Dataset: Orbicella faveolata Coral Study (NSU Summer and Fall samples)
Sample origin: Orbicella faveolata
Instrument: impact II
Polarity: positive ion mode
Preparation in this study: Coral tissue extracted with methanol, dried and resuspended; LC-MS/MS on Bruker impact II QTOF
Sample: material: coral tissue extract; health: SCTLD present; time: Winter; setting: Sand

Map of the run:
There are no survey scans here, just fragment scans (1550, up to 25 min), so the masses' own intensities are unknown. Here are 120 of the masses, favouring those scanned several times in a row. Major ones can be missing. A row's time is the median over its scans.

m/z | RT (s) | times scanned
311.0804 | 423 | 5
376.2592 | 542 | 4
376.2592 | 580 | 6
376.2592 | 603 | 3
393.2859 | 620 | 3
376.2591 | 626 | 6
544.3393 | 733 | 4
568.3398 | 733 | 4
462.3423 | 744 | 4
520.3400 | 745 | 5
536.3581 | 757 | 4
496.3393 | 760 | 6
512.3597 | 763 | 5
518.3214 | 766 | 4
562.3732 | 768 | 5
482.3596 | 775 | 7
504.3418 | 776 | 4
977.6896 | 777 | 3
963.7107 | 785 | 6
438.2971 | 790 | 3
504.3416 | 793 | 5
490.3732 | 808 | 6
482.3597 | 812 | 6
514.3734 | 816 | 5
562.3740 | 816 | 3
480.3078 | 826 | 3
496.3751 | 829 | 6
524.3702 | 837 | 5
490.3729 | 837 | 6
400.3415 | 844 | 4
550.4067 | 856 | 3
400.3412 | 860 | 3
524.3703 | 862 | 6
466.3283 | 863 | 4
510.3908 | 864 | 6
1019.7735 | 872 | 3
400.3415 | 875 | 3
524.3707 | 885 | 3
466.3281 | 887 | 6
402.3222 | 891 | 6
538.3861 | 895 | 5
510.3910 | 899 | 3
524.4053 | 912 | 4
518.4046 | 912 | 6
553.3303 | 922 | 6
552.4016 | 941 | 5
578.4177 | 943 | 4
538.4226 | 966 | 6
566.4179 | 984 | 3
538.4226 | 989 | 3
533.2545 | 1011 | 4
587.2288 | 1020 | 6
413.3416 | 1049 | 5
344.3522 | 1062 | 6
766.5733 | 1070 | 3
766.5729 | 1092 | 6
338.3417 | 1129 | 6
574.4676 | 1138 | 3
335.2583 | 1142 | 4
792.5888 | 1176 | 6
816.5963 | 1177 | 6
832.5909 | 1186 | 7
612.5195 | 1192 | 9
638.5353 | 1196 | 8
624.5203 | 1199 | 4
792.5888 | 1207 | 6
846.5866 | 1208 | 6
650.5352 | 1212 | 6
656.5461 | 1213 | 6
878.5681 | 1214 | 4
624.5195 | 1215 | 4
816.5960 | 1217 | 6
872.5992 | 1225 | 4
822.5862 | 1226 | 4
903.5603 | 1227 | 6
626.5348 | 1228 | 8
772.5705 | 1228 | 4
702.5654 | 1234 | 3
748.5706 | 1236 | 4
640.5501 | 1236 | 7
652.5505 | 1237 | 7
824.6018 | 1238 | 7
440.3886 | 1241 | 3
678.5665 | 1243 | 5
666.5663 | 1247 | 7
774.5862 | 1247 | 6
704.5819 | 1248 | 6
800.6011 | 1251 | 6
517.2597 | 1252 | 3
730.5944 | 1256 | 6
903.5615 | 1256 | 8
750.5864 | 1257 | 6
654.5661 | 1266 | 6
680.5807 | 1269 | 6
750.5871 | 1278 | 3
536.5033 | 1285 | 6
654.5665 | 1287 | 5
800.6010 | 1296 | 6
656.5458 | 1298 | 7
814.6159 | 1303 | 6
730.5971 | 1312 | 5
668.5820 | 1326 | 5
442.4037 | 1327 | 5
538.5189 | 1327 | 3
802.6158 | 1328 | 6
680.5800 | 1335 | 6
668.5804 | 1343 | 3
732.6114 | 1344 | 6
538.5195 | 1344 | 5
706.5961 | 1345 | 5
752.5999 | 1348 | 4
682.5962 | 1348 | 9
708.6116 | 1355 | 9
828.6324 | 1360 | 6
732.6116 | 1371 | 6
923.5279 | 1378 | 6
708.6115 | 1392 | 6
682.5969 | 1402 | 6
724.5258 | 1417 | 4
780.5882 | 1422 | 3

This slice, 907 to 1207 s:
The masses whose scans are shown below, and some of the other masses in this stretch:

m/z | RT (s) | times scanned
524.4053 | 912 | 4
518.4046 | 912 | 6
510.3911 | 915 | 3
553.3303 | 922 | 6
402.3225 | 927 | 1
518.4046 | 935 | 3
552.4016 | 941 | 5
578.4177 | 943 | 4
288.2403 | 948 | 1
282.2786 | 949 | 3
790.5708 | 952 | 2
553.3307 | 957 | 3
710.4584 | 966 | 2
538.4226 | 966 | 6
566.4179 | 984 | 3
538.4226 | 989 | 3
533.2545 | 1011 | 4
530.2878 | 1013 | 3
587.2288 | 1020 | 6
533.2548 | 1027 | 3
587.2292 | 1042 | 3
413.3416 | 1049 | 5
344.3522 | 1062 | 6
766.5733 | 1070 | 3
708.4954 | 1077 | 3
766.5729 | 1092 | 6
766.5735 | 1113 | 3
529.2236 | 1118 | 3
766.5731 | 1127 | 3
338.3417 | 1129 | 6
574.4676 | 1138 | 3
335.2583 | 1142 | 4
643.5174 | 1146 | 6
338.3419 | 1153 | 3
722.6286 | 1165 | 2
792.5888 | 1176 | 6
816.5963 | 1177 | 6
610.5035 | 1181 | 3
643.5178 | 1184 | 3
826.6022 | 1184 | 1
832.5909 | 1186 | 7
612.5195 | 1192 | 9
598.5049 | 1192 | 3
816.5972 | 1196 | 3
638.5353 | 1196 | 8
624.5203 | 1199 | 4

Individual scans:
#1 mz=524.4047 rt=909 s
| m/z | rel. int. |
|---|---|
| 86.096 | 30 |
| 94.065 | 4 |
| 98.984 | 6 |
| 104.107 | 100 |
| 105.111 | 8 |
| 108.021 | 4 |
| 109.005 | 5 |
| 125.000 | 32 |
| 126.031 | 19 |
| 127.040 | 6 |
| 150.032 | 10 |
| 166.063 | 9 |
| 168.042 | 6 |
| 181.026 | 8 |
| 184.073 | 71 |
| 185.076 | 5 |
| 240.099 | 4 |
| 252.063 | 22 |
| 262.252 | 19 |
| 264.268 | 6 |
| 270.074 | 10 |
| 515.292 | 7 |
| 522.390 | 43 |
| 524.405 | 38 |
A weak lead: LPC O-19:0, C27H58NO6P, [M+H]+.
Peaks: 86.096 C5H12N+; 98.984 H4O4P+; 104.107 C5H14NO+; 109.005 C2H6O3P+; 125.000 C2H6O4P+; 126.031 C2H9NO3P+; 127.040 C6H7O3+; 150.032 C4H9NO3P+; 166.063 C5H13NO3P+; 168.042 C4H11NO4P+; 181.026 C5H10O5P+; 240.099 C8H19NO5P+; 262.252 C18H32N+; 264.268 C18H34N+; 524.405 C27H59NO6P+ (precursor)

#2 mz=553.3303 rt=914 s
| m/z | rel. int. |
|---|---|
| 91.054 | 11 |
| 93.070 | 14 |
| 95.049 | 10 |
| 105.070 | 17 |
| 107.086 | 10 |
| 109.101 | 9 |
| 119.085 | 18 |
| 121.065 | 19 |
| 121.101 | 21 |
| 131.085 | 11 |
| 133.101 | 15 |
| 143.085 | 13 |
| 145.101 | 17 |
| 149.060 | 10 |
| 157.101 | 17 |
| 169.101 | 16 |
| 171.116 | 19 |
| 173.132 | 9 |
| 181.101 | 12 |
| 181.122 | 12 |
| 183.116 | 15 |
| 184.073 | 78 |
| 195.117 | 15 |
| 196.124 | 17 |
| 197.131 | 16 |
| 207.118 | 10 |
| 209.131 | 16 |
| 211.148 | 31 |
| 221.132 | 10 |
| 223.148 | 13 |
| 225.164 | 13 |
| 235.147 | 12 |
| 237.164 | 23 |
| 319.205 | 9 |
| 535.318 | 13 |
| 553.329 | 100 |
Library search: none. No formula scored well. Small ions: 173.132 C13H17+, 171.116 C13H15+, 169.101 C13H13+, 145.101 C11H13+, 143.085 C11H11+, 133.101 C10H13+, 131.085 C10H11+, 121.101 C9H13+, 121.065 C8H9O+, 119.085 C9H11+, 109.101 C8H13+, 107.086 C8H11+, 105.070 C8H9+, 95.049 C6H7O+, 93.070 C7H9+, 91.054 C7H7+.

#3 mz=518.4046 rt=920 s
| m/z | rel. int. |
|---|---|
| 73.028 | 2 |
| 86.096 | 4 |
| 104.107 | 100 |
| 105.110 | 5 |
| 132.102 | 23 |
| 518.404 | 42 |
[M+H]+ of C28H55NO7; a weak lead is LDGCC 18:0, CCCCCCCCCCCCCCCCCC(=O)OCC(O)COC(OCC[N+](C)(C)C)C(=O)[O-] or something close to it.
Peaks: 86.096 C5H12N+; 104.107 C5H14NO+; 132.102 C6H14NO2+; 518.404 C28H56NO7+ (precursor)

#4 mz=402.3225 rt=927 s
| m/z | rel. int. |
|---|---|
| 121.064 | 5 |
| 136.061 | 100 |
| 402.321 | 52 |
Ion C23H40N5O+, likely [M+H]+ of C23H39N5O; structure open.
Peaks: 121.064 C8H9O+; 136.061 C5H6N5+; 402.321 C23H40N5O+ (precursor)

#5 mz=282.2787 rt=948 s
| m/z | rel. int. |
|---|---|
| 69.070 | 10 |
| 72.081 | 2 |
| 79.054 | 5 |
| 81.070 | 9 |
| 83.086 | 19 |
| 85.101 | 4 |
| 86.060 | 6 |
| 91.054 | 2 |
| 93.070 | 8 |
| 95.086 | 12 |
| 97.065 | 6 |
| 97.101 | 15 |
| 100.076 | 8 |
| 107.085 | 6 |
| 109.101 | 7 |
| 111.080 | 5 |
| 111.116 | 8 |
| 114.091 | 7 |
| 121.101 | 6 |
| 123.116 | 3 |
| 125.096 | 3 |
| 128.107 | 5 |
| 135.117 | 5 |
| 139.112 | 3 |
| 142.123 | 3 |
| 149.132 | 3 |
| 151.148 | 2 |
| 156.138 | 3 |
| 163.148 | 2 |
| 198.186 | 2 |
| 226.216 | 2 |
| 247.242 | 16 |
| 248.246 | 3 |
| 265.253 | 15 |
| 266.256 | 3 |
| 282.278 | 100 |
A weak lead: FA 18:1 amide, C18H35NO, [M+H]+.
Peaks: 69.070 C5H9+; 72.081 C4H10N+; 79.054 C6H7+; 81.070 C6H9+; 83.086 C6H11+; 85.101 C6H13+; 86.060 C4H8NO+; 91.054 C7H7+; 93.070 C7H9+; 95.086 C7H11+; 97.065 C6H9O+; 97.101 C7H13+; 100.076 C5H10NO+; 107.085 C8H11+; 109.101 C8H13+; 111.080 C7H11O+; 111.116 C8H15+; 114.091 C6H12NO+; 121.101 C9H13+; 123.116 C9H15+; 125.096 C8H13O+; 128.107 C7H14NO+; 135.117 C10H15+; 139.112 C9H15O+; 142.123 C8H16NO+; 149.132 C11H17+; 151.148 C11H19+; 156.138 C9H18NO+; 198.186 C12H24NO+ loss of C6H12; 226.216 C14H28NO+ loss of C4H8; 247.242 C18H31+ loss of H2O + NH3; 265.253 C18H33O+ loss of NH3; 282.278 C18H36NO+ (precursor)

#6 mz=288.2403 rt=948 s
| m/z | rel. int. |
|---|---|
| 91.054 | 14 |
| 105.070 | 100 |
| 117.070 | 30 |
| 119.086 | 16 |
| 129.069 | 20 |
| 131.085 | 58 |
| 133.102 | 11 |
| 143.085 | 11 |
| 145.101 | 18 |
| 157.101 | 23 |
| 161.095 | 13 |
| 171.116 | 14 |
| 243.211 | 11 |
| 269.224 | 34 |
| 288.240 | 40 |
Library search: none. No formula scored well.

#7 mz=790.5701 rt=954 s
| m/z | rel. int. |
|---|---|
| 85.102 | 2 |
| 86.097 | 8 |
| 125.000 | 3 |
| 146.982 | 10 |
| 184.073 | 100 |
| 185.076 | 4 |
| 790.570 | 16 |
Ion formula probably C44H82NNaO7P+. Class: Glycerophospholipids.
Peaks: 86.097 C5H12N+; 146.982 C2H5NaO4P+; 790.570 C44H82NNaO7P+ (precursor)

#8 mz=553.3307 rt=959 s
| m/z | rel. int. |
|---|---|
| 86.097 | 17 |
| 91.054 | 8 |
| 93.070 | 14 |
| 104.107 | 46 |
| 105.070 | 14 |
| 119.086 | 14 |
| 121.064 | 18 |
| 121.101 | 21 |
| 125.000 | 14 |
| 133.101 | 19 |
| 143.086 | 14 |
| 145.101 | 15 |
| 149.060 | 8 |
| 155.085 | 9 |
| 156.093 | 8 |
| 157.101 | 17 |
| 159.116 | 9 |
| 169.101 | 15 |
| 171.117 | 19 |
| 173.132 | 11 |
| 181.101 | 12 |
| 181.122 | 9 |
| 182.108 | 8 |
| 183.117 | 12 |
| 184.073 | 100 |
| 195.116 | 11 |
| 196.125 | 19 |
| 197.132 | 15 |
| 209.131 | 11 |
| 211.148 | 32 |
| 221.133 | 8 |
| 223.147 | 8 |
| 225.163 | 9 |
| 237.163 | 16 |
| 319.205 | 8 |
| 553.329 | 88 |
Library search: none. No formula scored well. Small ions: 173.132 C13H17+, 171.117 C13H15+, 169.101 C13H13+, 157.101 C12H13+, 155.085 C12H11+, 145.101 C11H13+, 143.086 C11H11+, 133.101 C10H13+, 121.101 C9H13+, 119.086 C9H11+, 105.070 C8H9+, 104.107 C5H14NO+, 93.070 C7H9+, 91.054 C7H7+, 86.097 C5H12N+. Often a marker: 104.107 (choline); isomers are possible.

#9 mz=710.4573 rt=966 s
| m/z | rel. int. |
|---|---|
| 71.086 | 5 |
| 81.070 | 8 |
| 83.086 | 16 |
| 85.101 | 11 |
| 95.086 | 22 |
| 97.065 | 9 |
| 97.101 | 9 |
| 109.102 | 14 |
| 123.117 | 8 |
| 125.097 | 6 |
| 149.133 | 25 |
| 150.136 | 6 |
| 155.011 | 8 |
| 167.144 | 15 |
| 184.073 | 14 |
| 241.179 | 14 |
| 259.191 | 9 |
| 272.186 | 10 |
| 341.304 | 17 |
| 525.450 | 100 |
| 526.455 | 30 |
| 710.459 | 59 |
A weak lead: PS 29:0;O, C35H68NO11P, [M+H]+.
Peaks: 71.086 C5H11+; 81.070 C6H9+; 83.086 C6H11+; 85.101 C6H13+; 95.086 C7H11+; 97.065 C6H9O+; 97.101 C7H13+; 109.102 C8H13+; 123.117 C9H15+; 125.097 C8H13O+; 149.133 C11H17+; 155.011 C3H8O5P+; 167.144 C11H19O+; 259.191 C14H27O4+; 272.186 C14H26NO4+; 341.304 C21H41O3+; 525.450 C32H61O5+; 710.459 C35H69NO11P+ (precursor)

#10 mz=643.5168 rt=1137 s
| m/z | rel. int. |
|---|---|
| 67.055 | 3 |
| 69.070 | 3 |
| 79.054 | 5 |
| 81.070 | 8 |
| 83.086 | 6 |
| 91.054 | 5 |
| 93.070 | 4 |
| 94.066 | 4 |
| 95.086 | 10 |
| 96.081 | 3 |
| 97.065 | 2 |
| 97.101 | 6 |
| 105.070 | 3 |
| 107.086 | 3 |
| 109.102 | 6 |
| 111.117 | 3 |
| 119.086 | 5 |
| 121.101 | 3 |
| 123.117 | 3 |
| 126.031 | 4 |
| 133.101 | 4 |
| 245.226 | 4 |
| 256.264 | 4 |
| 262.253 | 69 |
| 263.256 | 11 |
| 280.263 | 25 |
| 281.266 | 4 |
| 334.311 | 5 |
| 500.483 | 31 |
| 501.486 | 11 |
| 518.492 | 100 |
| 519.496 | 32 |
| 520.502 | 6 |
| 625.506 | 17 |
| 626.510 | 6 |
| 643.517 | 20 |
Ion C36H72N2O5P+, likely [M+H]+ of C36H71N2O5P; structure open.
Possible structures for C36H71N2O5P [M+H]+ (probability): CCCCCCCCCC=CCCC=CC(O)C(COP(=O)(O)CCN)NC(=O)CCCCCCCCCCCCCCC, p=56%; something else, p=44%
Peaks: 79.054 C6H7+; 81.070 C6H9+; 83.086 C6H11+; 91.054 C7H7+; 94.066 C6H8N+; 95.086 C7H11+; 97.101 C7H13+; 109.102 C8H13+; 119.086 C9H11+; 126.031 C2H9NO3P+; 133.101 C10H13+; 256.264 C16H34NO+; 262.253 C18H32N+; 280.263 C18H34NO+; 334.311 C22H40NO+; 500.483 C34H62NO+; 518.492 C34H64NO2+; 625.506 C36H70N2O4P+ loss of H2O; 643.517 C36H72N2O5P+ (precursor)

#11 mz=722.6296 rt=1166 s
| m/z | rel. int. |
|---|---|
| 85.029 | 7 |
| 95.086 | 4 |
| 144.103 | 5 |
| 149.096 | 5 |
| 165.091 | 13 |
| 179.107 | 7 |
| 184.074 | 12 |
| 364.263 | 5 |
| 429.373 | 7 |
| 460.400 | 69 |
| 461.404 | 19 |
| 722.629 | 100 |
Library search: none. No formula scored well. Small ions: 165.091 C10H13O2+, 149.096 C10H13O+, 144.103 C7H14NO2+, 95.086 C7H11+, 85.029 C4H5O2+.

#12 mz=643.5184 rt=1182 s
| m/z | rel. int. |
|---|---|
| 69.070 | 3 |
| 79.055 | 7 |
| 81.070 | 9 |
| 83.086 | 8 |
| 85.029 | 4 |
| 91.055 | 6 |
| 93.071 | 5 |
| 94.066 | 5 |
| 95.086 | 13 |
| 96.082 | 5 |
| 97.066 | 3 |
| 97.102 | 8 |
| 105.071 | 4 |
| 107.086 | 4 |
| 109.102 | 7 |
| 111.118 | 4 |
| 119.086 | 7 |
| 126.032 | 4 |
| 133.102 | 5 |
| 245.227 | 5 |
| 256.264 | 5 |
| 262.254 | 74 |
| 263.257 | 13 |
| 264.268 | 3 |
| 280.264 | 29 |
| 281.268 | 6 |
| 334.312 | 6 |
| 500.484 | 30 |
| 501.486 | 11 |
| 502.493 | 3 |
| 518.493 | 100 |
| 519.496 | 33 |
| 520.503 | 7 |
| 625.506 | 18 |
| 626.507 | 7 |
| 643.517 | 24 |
Ion formula probably C36H72N2O5P+.
Possible structures for C36H71N2O5P [M+H]+ (probability): CCCCCCCCCC=CCCC=CC(O)C(COP(=O)(O)CCN)NC(=O)CCCCCCCCCCCCCCC, p=56%; something else, p=44%
Peaks: 79.055 C6H7+; 81.070 C6H9+; 83.086 C6H11+; 85.029 C4H5O2+; 91.055 C7H7+; 93.071 C7H9+; 94.066 C6H8N+; 95.086 C7H11+; 97.102 C7H13+; 105.071 C8H9+; 109.102 C8H13+; 111.118 C8H15+; 119.086 C9H11+; 126.032 C2H9NO3P+; 133.102 C10H13+; 245.227 C18H29+; 256.264 C16H34NO+; 262.254 C18H32N+; 280.264 C18H34NO+; 500.484 C34H62NO+; 518.493 C34H64NO2+; 625.506 C36H70N2O4P+ loss of H2O; 643.517 C36H72N2O5P+ (precursor)

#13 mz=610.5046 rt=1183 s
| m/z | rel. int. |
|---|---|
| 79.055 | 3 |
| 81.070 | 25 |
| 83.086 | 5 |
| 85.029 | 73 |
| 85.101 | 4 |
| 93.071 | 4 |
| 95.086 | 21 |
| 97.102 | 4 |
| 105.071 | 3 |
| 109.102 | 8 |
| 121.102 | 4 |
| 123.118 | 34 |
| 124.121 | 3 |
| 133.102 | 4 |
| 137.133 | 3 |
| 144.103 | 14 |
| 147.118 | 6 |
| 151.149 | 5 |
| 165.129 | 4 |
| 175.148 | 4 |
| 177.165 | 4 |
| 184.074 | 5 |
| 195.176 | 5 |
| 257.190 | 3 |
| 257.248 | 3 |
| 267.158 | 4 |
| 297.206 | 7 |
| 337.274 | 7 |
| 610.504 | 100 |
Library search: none. No formula scored well. Small ions: 151.149 C11H19+, 144.103 C7H14NO2+, 133.102 C10H13+, 121.102 C9H13+, 109.102 C8H13+, 97.102 C7H13+, 95.086 C7H11+, 85.101 C6H13+, 85.029 C4H5O2+, 81.070 C6H9+.

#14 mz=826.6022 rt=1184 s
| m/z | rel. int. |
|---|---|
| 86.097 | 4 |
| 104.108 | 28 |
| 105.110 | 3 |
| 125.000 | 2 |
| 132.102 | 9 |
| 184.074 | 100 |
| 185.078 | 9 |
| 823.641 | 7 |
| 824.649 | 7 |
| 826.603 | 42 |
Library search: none. No formula scored well. Small ions: 132.102 C6H14NO2+, 104.108 C5H14NO+. Often a marker: 104.108 (choline); isomers are possible.

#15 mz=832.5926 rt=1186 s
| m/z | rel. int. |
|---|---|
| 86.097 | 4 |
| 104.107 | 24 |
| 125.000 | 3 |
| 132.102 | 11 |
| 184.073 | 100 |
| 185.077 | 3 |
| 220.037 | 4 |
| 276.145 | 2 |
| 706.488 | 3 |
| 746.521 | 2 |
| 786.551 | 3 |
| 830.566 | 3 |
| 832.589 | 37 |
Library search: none. No formula scored well. Small ions: 132.102 C6H14NO2+, 104.107 C5H14NO+. Often a marker: 104.107 (choline); isomers are possible.

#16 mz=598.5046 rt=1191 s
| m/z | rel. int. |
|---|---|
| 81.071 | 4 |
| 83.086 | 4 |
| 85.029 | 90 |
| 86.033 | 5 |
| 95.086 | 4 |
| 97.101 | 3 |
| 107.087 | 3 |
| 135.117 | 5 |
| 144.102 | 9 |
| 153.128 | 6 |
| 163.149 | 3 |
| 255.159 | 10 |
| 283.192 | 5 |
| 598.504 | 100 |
Ion formula probably C35H68NO6+.
Peaks: 81.071 C6H9+; 83.086 C6H11+; 85.029 C4H5O2+; 95.086 C7H11+; 135.117 C10H15+; 144.102 C7H14NO2+; 153.128 C10H17O+; 255.159 C14H23O4+; 283.192 C16H27O4+; 598.504 C35H68NO6+ (precursor)

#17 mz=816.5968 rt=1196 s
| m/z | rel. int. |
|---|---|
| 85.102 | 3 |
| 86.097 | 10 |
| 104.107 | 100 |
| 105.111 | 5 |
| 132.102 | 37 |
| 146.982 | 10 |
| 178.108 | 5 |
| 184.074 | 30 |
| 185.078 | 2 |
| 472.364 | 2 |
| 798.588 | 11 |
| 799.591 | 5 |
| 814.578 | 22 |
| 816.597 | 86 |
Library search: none. No formula scored well. Neutral losses: H2O to 798.588. Small ions: 132.102 C6H14NO2+, 104.107 C5H14NO+, 86.097 C5H12N+. Often a marker: 104.107 (choline); isomers are possible.

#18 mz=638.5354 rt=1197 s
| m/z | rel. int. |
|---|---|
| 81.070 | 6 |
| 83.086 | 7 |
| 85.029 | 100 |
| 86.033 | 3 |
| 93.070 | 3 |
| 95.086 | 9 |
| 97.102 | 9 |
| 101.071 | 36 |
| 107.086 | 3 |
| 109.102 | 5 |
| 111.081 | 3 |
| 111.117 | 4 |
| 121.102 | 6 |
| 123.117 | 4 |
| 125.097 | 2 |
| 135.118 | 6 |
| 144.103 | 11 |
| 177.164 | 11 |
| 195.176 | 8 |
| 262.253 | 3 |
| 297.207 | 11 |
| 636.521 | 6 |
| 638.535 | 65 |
Ion formula probably C38H72NO6+.
Possible structures for C38H72NO6 [M]+ (probability): CCCCCCCCC=CCCCCCCCC(=O)OCCCCCCCCCCCCC(=O)OC(CC(=O)O)C[N+](C)(C)C (in silico), p=10%; something else, p=90%
Peaks: 81.070 C6H9+; 83.086 C6H11+; 85.029 C4H5O2+; 95.086 C7H11+; 97.102 C7H13+; 109.102 C8H13+; 121.102 C9H13+; 123.117 C9H15+; 135.118 C10H15+; 144.103 C7H14NO2+; 177.164 C13H21+; 297.207 C17H29O4+; 638.535 C38H72NO6+ (precursor)

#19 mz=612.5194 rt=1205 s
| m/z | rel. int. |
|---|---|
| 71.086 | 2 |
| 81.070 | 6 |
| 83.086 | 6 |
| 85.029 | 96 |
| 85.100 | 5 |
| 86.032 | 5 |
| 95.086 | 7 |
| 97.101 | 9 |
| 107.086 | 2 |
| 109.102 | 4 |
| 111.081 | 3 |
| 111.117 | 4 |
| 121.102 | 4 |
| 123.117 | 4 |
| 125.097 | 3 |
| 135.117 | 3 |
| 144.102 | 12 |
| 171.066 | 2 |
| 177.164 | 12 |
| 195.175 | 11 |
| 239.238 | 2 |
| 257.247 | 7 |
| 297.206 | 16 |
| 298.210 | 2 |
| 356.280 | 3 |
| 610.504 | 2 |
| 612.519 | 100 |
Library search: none. Candidate ion formulas, none certain: C36H70NO6+ 0.88. Assuming C36H70NO6+: fragment formulas: 297.206 C17H29O4+, 257.247 C16H33O2+, 195.175 C13H23O+, 177.164 C13H21+, 121.102 C9H13+, 111.117 C8H15+, 109.102 C8H13+, 97.101 C7H13+, 95.086 C7H11+, 85.100 C6H13+, 85.029 C4H5O2+, 83.086 C6H11+, 81.070 C6H9+.

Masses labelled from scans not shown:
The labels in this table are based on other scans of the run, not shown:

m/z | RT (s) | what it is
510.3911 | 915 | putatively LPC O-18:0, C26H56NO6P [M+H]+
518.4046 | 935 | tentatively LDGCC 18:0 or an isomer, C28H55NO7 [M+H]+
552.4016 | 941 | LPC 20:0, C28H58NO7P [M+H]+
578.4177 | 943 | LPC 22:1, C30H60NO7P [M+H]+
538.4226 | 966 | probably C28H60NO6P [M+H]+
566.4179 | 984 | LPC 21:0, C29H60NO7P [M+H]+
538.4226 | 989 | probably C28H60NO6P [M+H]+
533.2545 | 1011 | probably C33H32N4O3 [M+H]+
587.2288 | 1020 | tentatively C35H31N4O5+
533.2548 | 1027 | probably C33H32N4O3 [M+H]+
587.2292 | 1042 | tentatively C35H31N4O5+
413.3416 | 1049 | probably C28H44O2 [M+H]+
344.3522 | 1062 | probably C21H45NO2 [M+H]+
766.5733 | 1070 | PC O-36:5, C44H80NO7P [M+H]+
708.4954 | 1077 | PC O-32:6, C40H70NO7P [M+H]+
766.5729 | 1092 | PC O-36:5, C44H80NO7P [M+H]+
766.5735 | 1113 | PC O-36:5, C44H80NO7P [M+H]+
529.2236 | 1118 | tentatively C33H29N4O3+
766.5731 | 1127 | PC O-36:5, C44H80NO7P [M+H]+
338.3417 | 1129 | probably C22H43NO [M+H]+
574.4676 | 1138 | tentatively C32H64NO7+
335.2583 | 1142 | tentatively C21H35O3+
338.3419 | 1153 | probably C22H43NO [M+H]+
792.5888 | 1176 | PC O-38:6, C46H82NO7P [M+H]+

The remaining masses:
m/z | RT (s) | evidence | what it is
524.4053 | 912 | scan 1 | tentatively LPC O-19:0, C27H58NO6P [M+H]+
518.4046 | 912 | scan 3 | tentatively LDGCC 18:0 or an isomer, C28H55NO7 [M+H]+
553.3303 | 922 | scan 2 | unassigned
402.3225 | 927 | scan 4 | probably C23H39N5O [M+H]+
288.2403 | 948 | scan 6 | unassigned
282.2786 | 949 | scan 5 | tentatively FA 18:1 amide, C18H35NO [M+H]+, usually a lab contaminant
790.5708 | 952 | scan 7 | tentatively C44H82NNaO7P+
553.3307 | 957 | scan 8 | unassigned
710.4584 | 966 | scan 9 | tentatively PS 29:0;O, C35H68NO11P [M+H]+
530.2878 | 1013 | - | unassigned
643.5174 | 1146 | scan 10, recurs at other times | probably C36H71N2O5P [M+H]+ (perhaps background, or a peak's tail)
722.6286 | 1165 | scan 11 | unassigned
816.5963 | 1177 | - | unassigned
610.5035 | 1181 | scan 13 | unassigned
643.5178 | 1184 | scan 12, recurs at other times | tentatively C36H72N2O5P+ (perhaps background, or a peak's tail)
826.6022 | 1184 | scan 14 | unassigned
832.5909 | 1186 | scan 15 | unassigned
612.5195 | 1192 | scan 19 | unassigned
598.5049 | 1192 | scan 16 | tentatively C35H68NO6+
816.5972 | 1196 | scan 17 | unassigned
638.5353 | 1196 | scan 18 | tentatively C38H72NO6+
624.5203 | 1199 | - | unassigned